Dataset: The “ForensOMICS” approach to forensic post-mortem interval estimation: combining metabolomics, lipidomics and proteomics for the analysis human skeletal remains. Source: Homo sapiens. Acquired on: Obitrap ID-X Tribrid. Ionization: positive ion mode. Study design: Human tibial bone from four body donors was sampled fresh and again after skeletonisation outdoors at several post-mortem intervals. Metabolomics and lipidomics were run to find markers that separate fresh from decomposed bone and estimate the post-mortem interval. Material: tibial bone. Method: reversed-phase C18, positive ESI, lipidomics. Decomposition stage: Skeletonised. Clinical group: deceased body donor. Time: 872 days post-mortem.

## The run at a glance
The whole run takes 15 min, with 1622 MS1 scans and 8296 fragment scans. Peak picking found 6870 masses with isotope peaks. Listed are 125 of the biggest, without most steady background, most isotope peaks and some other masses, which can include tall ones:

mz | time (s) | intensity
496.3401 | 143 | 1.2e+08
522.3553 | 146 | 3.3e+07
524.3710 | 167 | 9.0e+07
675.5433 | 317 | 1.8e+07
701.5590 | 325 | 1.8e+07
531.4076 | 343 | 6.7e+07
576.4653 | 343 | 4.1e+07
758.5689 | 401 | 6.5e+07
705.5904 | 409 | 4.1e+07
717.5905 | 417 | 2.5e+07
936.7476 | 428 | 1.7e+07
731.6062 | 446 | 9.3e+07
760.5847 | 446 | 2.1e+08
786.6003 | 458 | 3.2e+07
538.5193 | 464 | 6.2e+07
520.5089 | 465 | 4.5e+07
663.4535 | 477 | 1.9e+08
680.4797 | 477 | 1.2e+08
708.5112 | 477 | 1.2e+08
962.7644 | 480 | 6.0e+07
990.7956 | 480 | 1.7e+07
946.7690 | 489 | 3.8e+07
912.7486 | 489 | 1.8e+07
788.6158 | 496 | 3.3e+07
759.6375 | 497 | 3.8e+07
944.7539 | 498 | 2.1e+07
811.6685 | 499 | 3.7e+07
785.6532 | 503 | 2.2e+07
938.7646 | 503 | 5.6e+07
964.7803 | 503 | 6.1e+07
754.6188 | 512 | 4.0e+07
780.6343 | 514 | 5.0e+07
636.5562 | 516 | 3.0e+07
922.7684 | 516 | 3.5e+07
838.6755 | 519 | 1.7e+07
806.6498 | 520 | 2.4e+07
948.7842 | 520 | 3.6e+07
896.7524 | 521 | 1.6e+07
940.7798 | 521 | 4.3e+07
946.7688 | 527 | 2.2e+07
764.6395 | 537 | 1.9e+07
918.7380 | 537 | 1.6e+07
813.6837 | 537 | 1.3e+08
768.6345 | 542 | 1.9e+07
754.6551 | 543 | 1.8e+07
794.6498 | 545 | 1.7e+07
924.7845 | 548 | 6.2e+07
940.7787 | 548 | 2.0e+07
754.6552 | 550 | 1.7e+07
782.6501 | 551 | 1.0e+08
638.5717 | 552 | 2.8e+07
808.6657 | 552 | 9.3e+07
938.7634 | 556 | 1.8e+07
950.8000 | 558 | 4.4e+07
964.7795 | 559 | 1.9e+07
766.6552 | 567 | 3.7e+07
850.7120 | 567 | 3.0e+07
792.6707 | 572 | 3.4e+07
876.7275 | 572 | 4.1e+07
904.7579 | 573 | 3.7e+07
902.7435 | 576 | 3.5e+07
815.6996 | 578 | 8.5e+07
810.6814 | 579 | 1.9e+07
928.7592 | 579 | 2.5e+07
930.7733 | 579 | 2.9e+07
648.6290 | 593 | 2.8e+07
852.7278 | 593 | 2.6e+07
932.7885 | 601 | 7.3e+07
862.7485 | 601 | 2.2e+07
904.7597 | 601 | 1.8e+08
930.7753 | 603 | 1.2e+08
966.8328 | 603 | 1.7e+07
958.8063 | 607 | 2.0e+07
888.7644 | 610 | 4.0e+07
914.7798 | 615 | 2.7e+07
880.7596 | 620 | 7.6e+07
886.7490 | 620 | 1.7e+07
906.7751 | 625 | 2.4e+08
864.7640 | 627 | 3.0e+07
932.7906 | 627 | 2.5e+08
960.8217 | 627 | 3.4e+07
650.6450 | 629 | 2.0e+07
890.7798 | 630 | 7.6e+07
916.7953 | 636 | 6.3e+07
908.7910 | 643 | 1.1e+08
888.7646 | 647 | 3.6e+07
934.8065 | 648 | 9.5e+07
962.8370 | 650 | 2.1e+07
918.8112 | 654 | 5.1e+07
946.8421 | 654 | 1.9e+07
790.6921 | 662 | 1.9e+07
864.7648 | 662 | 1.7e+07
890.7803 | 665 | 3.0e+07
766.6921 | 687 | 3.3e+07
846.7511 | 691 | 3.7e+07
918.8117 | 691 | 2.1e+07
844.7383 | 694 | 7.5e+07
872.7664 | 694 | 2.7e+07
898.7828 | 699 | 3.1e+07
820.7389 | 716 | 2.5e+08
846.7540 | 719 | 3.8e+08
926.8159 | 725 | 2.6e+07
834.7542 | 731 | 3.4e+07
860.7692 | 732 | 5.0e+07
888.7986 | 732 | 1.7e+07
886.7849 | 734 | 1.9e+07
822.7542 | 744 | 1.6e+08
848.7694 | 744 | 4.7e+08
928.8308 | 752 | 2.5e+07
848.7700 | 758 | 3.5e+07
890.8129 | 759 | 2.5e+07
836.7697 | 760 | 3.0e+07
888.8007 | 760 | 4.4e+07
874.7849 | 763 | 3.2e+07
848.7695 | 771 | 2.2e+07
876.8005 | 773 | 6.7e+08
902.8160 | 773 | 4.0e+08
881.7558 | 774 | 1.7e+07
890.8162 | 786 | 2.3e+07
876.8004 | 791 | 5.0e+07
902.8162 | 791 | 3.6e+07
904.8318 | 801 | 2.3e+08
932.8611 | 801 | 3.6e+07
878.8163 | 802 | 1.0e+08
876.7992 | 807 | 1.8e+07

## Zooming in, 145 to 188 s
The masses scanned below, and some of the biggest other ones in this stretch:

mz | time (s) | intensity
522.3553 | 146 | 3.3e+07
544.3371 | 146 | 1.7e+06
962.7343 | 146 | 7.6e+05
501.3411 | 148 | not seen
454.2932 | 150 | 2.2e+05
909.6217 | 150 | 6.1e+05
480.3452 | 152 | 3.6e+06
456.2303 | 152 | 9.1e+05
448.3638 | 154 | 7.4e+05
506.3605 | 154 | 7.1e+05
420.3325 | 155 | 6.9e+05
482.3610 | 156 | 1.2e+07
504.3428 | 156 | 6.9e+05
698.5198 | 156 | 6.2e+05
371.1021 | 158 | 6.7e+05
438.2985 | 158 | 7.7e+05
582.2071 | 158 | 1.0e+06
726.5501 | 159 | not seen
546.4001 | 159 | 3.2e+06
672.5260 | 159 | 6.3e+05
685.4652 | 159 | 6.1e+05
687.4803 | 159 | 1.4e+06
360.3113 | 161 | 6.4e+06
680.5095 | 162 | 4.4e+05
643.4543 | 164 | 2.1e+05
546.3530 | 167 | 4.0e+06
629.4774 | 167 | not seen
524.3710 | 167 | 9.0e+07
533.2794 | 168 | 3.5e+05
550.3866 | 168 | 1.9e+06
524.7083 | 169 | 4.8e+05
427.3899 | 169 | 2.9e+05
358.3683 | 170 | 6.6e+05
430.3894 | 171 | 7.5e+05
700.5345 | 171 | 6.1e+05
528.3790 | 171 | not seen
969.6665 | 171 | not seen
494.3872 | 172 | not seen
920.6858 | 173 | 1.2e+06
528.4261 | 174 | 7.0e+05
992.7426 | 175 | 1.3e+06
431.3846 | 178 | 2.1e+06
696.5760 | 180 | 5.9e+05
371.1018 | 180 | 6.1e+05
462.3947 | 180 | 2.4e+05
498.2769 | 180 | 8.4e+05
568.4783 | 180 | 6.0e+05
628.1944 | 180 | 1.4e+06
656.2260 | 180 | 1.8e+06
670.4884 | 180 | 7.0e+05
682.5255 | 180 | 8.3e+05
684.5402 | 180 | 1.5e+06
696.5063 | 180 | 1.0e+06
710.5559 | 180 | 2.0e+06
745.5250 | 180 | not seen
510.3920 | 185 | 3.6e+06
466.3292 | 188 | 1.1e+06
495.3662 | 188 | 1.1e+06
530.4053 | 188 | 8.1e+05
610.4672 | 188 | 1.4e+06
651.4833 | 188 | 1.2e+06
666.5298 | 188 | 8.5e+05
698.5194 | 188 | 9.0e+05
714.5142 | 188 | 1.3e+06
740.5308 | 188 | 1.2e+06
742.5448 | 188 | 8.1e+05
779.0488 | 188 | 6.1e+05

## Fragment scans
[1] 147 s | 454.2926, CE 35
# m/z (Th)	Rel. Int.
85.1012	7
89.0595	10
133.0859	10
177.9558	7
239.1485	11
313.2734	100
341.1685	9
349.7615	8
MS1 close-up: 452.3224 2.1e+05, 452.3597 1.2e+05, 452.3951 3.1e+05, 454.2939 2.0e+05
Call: Level 3: LPE 16:0 | C21H44NO7P | [M+H]+.
Peak formulas, by exact mass: m/z 85.1012 C6H13+; m/z 89.0595 C4H9O2+; m/z 313.2734 C19H37O3+

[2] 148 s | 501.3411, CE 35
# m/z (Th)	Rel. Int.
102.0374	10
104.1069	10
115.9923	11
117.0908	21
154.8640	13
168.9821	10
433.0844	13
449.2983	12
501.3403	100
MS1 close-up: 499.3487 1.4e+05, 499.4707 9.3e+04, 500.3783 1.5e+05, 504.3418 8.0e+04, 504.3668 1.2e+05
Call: Tentative composition C27H49O8+. This ion alone may not settle the call.

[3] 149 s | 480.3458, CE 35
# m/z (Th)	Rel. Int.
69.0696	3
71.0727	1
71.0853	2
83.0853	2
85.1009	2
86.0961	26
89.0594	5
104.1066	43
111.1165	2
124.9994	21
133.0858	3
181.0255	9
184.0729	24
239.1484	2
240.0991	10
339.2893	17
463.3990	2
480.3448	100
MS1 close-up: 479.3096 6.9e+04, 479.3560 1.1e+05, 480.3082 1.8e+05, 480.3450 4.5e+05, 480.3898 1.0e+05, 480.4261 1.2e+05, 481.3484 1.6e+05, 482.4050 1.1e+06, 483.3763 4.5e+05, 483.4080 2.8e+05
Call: C24H51NO6P+; most likely C24H50NO6P as [M+H]+. No structure assigned. Likely class: Glycerophospholipids.
Peak formulas, by exact mass: m/z 69.0696 C5H9+; m/z 71.0853 C5H11+; m/z 83.0853 C6H11+; m/z 85.1009 C6H13+; m/z 86.0961 C5H12N+; m/z 104.1066 C5H14NO+; m/z 111.1165 C8H15+; m/z 124.9994 C2H6O4P+; m/z 181.0255 C5H10O5P+; m/z 184.0729 C5H15NO4P+; m/z 240.0991 C8H19NO5P+; m/z 339.2893 C21H39O3+; m/z 480.3448 C24H51NO6P+ precursor

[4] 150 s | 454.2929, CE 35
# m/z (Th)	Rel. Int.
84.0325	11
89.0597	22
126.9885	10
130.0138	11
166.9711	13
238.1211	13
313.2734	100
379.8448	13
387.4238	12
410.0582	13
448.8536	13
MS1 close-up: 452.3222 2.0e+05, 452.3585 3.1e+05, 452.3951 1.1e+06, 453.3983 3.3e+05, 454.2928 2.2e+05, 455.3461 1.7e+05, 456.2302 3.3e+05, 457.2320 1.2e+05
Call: lysophosphatidylethanolamine; LPE 16:0; C21H44NO7P; [M+H]+.
Peak formulas, by exact mass: m/z 89.0597 C4H9O2+; m/z 130.0138 C4H4NO4+; m/z 313.2734 C19H37O3+

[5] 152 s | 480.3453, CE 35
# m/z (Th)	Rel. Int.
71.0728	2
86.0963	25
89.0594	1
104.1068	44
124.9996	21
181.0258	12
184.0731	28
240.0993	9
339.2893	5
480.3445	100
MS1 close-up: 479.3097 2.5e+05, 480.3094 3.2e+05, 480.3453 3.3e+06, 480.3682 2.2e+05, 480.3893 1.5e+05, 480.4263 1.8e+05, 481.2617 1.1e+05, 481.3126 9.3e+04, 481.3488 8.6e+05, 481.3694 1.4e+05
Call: C24H51NO6P+; most likely C24H50NO6P as [M+H]+. No structure assigned. Likely class: Glycerophospholipids.
Peak formulas, by exact mass: m/z 86.0963 C5H12N+; m/z 104.1068 C5H14NO+; m/z 124.9996 C2H6O4P+; m/z 181.0258 C5H10O5P+; m/z 184.0731 C5H15NO4P+; m/z 240.0993 C8H19NO5P+; m/z 339.2893 C21H39O3+; m/z 480.3445 C24H51NO6P+ precursor

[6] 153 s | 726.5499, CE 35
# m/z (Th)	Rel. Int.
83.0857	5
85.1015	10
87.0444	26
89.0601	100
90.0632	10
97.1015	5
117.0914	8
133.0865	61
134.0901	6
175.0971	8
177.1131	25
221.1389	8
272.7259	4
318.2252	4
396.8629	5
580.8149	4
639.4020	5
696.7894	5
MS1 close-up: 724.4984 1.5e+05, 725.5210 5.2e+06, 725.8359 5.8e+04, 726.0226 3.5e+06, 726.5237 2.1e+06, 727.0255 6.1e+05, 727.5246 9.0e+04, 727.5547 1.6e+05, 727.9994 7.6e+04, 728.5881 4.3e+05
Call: By mass alone: 117.0914 C6H13O2+, 89.0601 C4H9O2+, 87.0444 C4H7O2+, 85.1015 C6H13+, 83.0857 C6H11+. Often a marker: 89.0601 (polyethylene glycol unit); isomers are possible. Formula: undetermined. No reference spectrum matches.

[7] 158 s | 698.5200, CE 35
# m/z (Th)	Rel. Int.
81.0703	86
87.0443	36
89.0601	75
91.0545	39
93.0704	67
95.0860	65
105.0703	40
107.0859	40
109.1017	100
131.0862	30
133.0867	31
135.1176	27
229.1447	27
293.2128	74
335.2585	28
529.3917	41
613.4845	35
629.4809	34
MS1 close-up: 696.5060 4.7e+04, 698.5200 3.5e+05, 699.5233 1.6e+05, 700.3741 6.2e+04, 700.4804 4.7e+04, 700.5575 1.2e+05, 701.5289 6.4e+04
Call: By mass alone: 109.1017 C8H13+, 107.0859 C8H11+, 105.0703 C8H9+, 95.0860 C7H11+, 93.0704 C7H9+, 91.0545 C7H7+, 89.0601 C4H9O2+, 87.0443 C4H7O2+, 81.0703 C6H9+. Often a marker: 91.0545 (benzyl or tropylium), 89.0601 (polyethylene glycol unit); isomers are possible. Formula: undetermined. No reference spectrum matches.

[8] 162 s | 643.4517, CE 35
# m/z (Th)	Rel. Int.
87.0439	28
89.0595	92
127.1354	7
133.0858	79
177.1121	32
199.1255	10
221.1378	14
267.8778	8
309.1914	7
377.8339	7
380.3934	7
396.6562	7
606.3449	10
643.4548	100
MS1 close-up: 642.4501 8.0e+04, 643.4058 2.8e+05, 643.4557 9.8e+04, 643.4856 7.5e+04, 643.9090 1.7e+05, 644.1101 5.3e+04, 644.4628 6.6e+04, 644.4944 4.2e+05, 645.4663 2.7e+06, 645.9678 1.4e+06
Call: By mass alone: 89.0595 C4H9O2+, 87.0439 C4H7O2+. Often a marker: 89.0595 (polyethylene glycol unit); isomers are possible. Candidate ion formulas, none certain: C34H63N2O9+, score 0.42. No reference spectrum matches. The spectrum may be mixed.

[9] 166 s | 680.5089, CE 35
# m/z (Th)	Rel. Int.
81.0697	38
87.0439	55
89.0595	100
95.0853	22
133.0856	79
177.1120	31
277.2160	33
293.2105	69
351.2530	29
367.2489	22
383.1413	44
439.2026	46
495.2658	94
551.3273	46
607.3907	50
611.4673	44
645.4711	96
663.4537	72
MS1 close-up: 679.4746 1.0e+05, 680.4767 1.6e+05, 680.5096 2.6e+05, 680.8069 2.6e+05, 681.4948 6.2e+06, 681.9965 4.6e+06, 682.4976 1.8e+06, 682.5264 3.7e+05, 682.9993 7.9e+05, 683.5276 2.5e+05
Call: Tentative composition C39H70NO8+. The spectrum may be mixed.
Peak formulas, by exact mass: m/z 81.0697 C6H9+; m/z 87.0439 C4H7O2+; m/z 95.0853 C7H11+; m/z 277.2160 C18H29O2+; m/z 293.2105 C18H29O3+; m/z 351.2530 C21H35O4+; m/z 367.2489 C21H35O5+; m/z 645.4711 C39H65O7+ loss of H2O + NH3

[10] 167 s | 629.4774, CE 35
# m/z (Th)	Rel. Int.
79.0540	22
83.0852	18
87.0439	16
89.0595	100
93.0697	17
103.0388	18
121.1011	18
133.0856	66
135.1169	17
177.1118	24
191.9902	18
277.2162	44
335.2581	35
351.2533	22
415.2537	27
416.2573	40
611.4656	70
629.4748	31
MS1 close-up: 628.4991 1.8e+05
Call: Losses from the precursor: H2O to 611.4656. By mass alone: 103.0388 C4H7O3+, 93.0697 C7H9+, 89.0595 C4H9O2+, 87.0439 C4H7O2+, 83.0852 C6H11+, 79.0540 C6H7+. Often a marker: 89.0595 (polyethylene glycol unit); isomers are possible. Formula: undetermined. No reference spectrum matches.

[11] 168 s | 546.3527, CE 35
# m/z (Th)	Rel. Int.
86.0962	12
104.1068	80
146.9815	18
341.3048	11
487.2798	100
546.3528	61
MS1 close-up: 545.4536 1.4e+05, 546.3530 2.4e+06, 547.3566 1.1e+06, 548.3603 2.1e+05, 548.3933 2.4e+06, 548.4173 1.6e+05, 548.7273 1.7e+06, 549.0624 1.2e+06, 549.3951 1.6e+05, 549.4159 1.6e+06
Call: Lipid LPC 18:0 (C26H54NO7P, [M+Na]+), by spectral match. Compound class: lysophosphatidylcholine.
Peak formulas, by exact mass: m/z 86.0962 C5H12N+; m/z 104.1068 C5H14NO+; m/z 146.9815 C2H5NaO4P+; m/z 341.3048 C21H41O3+; m/z 487.2798 C23H45NaO7P+ loss of C3H9N; m/z 546.3528 C26H54NNaO7P+ precursor

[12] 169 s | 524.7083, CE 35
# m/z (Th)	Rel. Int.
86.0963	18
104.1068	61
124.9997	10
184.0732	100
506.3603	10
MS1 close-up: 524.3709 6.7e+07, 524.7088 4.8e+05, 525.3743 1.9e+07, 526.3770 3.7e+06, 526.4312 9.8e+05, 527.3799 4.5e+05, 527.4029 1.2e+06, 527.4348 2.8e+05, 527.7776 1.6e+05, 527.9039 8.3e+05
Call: By mass alone: 104.1068 C5H14NO+, 86.0963 C5H12N+. Often a marker: 104.1068 (choline); isomers are possible. Formula: undetermined. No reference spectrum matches. The spectrum may be mixed.

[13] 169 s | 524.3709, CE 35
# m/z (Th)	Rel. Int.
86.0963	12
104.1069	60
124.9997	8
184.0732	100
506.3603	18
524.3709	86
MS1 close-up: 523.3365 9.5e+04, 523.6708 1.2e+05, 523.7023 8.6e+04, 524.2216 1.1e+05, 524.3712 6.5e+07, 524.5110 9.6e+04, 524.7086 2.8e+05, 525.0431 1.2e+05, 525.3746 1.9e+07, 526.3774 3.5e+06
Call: Comes out with scan 11, and the two masses fit one molecule, C26H54NO7P, as [M+Na]+ there and [M+H]+ here. Level 3: LPC 18:0 | C26H54NO7P | [M+H]+.
Peak formulas, by exact mass: m/z 86.0963 C5H12N+; m/z 104.1069 C5H14NO+; m/z 124.9997 C2H6O4P+; m/z 184.0732 C5H15NO4P+; m/z 506.3603 C26H53NO6P+ loss of H2O; m/z 524.3709 C26H55NO7P+ precursor

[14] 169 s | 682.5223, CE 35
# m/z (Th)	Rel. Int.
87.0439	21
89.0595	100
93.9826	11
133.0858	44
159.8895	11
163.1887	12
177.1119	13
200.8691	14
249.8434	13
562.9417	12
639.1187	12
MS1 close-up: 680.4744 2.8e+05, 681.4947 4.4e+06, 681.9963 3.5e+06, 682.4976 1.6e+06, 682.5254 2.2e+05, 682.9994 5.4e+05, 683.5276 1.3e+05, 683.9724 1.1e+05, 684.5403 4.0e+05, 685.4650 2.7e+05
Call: Tentative composition C39H72NO8+. This ion alone may not settle the call. The spectrum may be mixed.
Peak formulas, by exact mass: m/z 87.0439 C4H7O2+

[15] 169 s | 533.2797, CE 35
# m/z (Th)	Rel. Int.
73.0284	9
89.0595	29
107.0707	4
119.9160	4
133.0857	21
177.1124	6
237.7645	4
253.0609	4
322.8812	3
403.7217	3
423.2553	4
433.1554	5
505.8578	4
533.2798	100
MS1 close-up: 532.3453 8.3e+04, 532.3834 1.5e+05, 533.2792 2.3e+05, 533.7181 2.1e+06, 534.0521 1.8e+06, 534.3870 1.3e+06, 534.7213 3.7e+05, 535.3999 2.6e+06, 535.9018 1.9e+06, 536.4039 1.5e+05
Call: C35H37N2O3+; most likely C35H36N2O3 as [M+H]+. No structure assigned. Likely class: Benzopyrans. A better scan would help confirm this. The spectrum may be mixed.
Chance of each structure for C35H36N2O3 [M+H]+: 2-Anilino-3-methyl-6-(dibutylamino)fluoran, CCCCN(CCCC)c1ccc2c(c1)Oc1cc(C)c(Nc3ccccc3)cc1C21OC(=O)c2ccccc21, p=22%; CCCCCCN(CC)c1ccc2c(c1)Oc1cc(C)c(Nc3ccccc3)cc1C21OC(=O)c2ccccc21, p=9%; Cc1cc2c(cc1Nc1ccccc1)C1(OC(=O)c3ccccc31)c1ccc(N(CC(C)C)CC(C)C)cc1O2, p=5%; CCCCN(CCCC)c1ccc2c(c1)Oc1cc(Nc3ccccc3)c(C)cc1C21OC(=O)c2ccccc21, p=3%; other, p=61%
Peak formulas, by exact mass: m/z 73.0284 C3H5O2+; m/z 107.0707 C4H11O3+; m/z 253.0609 C14H9N2O3+; m/z 423.2553 C30H33NO+•; m/z 433.1554 C28H21N2O3+; m/z 533.2798 C35H37N2O3+ precursor

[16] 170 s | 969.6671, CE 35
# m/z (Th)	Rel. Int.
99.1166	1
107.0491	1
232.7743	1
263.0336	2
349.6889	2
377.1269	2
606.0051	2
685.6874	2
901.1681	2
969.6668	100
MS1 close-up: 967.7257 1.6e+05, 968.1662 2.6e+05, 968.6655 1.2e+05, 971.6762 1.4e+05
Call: C48H98NaO17+; most likely C48H98O17 as [M+Na]+. No structure assigned. Likely class: Organooxygen compounds. This ion alone may not settle the call.
Peak formulas, by exact mass: m/z 99.1166 C7H15+; m/z 107.0491 C7H7O+; m/z 377.1269 C12H25O13+; m/z 969.6668 C48H98NaO17+ precursor

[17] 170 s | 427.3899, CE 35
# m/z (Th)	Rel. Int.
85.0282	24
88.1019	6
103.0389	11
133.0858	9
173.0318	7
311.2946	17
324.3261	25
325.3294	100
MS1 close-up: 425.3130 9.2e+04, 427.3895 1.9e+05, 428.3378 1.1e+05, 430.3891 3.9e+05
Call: Tentative composition C25H51N2O3+. A better scan would help confirm this. Much of the strong signal is not assigned to this ion.

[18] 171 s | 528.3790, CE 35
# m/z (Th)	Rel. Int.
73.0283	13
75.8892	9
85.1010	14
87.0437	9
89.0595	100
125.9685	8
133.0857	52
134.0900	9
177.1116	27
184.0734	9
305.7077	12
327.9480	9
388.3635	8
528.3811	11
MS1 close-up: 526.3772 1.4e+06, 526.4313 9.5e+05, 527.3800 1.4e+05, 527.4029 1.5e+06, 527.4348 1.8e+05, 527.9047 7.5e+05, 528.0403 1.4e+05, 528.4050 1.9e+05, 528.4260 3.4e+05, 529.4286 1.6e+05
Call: By mass alone: 89.0595 C4H9O2+, 87.0437 C4H7O2+, 85.1010 C6H13+, 73.0283 C3H5O2+. Often a marker: 89.0595 (polyethylene glycol unit); isomers are possible. Formula: undetermined. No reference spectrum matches.

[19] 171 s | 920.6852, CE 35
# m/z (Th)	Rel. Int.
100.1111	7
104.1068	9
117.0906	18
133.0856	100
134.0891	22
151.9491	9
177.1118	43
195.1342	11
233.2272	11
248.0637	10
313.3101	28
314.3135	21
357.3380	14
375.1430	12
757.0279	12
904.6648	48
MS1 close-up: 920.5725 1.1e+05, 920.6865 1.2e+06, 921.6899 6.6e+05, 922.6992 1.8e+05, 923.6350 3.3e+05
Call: [M+NH4]+ of C46H94O16; a weak lead is CCCCCCCCCCCCCCCCOCCOCCOCCOCCOCCOCCOCCOCCOCCOCCOCCOCCOCCOCCOCCO or something close to it.
Peak formulas, by exact mass: m/z 117.0906 C6H13O2+; m/z 177.1118 C8H17O4+; m/z 313.3101 C20H41O2+; m/z 357.3380 C25H43N+•; m/z 375.1430 C20H23O7+

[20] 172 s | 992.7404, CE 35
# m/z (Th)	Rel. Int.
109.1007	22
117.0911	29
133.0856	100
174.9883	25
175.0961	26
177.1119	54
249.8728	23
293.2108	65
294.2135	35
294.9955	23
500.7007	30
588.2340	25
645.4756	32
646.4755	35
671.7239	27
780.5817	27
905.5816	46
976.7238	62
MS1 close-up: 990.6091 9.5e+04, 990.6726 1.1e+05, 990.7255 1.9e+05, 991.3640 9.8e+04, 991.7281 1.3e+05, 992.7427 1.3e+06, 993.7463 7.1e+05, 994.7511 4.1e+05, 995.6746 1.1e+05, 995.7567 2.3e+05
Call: By mass alone: 117.0911 C6H13O2+, 109.1007 C8H13+. Formula: undetermined. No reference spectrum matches.

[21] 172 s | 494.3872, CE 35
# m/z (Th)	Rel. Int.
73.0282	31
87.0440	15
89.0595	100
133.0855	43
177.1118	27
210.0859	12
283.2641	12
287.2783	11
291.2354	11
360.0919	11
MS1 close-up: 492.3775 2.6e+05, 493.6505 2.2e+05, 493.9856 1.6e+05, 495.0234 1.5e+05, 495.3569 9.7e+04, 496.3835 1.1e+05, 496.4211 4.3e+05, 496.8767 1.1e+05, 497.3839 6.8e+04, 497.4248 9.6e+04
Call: By mass alone: 89.0595 C4H9O2+, 87.0440 C4H7O2+, 73.0282 C3H5O2+. Often a marker: 89.0595 (polyethylene glycol unit); isomers are possible. Formula: undetermined. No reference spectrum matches.

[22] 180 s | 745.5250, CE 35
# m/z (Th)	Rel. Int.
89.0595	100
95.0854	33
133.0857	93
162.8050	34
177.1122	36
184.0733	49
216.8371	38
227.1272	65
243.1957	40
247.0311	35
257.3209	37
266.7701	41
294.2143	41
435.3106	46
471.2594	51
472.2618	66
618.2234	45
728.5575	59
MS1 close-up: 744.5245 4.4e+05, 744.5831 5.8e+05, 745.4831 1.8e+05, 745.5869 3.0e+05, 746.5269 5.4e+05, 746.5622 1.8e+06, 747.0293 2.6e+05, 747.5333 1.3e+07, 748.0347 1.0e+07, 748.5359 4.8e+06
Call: By mass alone: 95.0854 C7H11+, 89.0595 C4H9O2+. Often a marker: 89.0595 (polyethylene glycol unit); isomers are possible. Formula: undetermined. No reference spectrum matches.

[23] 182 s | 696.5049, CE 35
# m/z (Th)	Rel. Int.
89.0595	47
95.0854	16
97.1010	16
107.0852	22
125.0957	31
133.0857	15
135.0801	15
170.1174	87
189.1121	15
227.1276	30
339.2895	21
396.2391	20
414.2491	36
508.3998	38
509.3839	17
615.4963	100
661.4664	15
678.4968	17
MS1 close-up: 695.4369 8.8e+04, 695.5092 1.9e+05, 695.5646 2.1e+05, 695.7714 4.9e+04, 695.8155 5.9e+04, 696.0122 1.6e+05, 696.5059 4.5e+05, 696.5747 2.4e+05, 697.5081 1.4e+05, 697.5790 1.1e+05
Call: Losses from the precursor: H2O + NH3 to 661.4664. Candidate ion formulas, none certain: C39H70NO9+, score 0.88. If right, neutral C39H69NO9, [M+H]+. Assuming C39H70NO9+: peaks explained: 661.4664 C39H65O8+, 509.3839 C30H53O6+, 508.3998 C30H54NO5+, 414.2491 C21H36NO7+, 396.2391 C21H34NO6+, 339.2895 C21H39O3+, 227.1276 C12H19O4+, 189.1121 C9H17O4+, 170.1174 C9H16NO2+, 135.0801 C9H11O+, 125.0957 C8H13O+, 107.0852 C8H11+, 97.1010 C7H13+, 95.0854 C7H11+. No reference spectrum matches.

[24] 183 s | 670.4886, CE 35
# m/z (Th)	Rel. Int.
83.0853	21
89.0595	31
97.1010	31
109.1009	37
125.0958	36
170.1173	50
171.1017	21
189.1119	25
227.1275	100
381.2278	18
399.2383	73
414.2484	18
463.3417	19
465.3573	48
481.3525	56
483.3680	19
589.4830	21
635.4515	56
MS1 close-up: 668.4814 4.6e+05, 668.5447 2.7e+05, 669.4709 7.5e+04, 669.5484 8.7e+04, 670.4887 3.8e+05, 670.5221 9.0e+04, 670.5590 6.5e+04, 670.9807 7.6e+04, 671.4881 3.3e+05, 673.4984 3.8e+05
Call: Tentative composition C37H68NO9+.
Peak formulas, by exact mass: m/z 83.0853 C6H11+; m/z 97.1010 C7H13+; m/z 109.1009 C8H13+; m/z 125.0958 C8H13O+; m/z 170.1173 C9H16NO2+; m/z 171.1017 C9H15O3+; m/z 189.1119 C9H17O4+; m/z 227.1275 C12H19O4+; m/z 381.2278 C21H33O6+; m/z 399.2383 C21H35O7+; m/z 414.2484 C21H36NO7+; m/z 463.3417 C28H47O5+; m/z 465.3573 C28H49O5+; m/z 481.3525 C28H49O6+; m/z 483.3680 C28H51O6+; m/z 635.4515 C37H63O8+ loss of H2O + NH3

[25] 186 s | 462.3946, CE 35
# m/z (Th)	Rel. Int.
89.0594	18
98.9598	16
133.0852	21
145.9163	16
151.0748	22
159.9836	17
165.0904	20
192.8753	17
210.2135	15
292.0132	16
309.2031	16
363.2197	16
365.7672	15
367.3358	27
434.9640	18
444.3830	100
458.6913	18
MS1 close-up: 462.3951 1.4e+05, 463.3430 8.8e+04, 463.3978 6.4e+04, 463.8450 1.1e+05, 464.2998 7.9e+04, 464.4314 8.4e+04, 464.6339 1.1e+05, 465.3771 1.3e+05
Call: Tentative composition C29H52NO3+.
Peak formulas, by exact mass: m/z 151.0748 C9H11O2+; m/z 165.0904 C10H13O2+; m/z 367.3358 C27H43+; m/z 444.3830 C29H50NO2+ loss of H2O

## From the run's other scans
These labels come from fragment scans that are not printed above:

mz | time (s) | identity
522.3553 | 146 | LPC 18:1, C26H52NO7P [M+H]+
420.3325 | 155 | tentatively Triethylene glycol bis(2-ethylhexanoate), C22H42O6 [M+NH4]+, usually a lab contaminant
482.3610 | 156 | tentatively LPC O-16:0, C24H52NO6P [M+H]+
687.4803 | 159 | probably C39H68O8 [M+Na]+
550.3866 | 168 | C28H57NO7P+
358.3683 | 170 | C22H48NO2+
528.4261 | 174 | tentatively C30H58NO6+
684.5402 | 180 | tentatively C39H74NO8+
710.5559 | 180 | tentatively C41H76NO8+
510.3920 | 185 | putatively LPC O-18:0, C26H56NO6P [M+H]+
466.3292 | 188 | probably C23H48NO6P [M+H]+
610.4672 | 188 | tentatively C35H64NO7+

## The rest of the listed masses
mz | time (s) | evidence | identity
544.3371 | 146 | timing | probably [M+Na]+ of the molecule that gives 522.3553 (LPC 18:1)
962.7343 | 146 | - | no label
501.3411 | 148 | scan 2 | tentatively C27H49O8+ (not in the survey scan, so doubtful)
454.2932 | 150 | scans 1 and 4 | LPE 16:0, C21H44NO7P [M+H]+
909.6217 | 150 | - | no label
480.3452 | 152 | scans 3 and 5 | probably C24H50NO6P [M+H]+
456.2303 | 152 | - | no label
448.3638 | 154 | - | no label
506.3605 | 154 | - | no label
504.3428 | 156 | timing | probably [M+Na]+ of the molecule that gives 482.3610 (tentatively LPC O-16:0)
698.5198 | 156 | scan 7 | no label
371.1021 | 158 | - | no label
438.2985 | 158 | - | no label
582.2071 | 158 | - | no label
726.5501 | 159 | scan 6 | no label
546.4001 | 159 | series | probably a PEG-type polymer or detergent, one of a series 44.026 Da apart in neutral mass
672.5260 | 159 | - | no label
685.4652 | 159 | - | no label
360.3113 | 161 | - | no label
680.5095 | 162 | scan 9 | tentatively C39H70NO8+ (the spectrum may be mixed)
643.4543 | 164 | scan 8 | no label
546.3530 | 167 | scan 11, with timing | probably [M+Na]+ of the molecule that gives 524.3710 (LPC 18:0)
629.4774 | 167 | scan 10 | no label
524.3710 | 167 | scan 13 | LPC 18:0, C26H54NO7P [M+H]+
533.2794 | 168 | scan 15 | probably C35H36N2O3 [M+H]+ (the spectrum may be mixed)
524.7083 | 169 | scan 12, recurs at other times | no label (perhaps background, or a peak's tail)
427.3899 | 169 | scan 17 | tentatively C25H51N2O3+ (the spectrum may be mixed)
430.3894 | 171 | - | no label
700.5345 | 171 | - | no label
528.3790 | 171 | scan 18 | no label
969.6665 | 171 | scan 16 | probably C48H98O17 [M+Na]+ (not in the survey scan, so doubtful)
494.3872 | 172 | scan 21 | no label
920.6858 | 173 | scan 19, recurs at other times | tentatively CCCCCCCCCCCCCCCCOCCOCCOCCOCCOCCOCCOCCOCCOCCOCCOCCOCCOCCOCCOCCO or an isomer, C46H94O16 [M+NH4]+, usually a lab contaminant (perhaps background, or a peak's tail)
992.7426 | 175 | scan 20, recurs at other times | no label (perhaps background, or a peak's tail)
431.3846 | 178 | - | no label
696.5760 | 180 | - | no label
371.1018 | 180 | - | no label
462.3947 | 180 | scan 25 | tentatively C29H52NO3+
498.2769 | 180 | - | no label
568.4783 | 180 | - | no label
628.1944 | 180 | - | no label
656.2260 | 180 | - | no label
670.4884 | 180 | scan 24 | tentatively C37H68NO9+
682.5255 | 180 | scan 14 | tentatively C39H72NO8+ (the spectrum may be mixed)
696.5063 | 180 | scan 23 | no label
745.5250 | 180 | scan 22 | no label
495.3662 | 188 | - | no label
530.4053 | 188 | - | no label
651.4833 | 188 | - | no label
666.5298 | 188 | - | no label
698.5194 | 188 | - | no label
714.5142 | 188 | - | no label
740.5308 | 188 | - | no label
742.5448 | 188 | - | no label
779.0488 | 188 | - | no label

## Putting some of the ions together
- At 146 s, 2 masses probably come from one molecule, LPC 18:1 (C26H52NO7P): 522.3553 [M+H]+ and 544.3371 [M+Na]+.
- At 156 s, 2 masses probably come from one molecule, tentatively LPC O-16:0 (C24H52NO6P): 482.3610 [M+H]+ and 504.3428 [M+Na]+.
- At 167 s, 2 masses probably come from one molecule, LPC 18:0 (C26H54NO7P): 524.3710 [M+H]+ and 546.3530 [M+Na]+.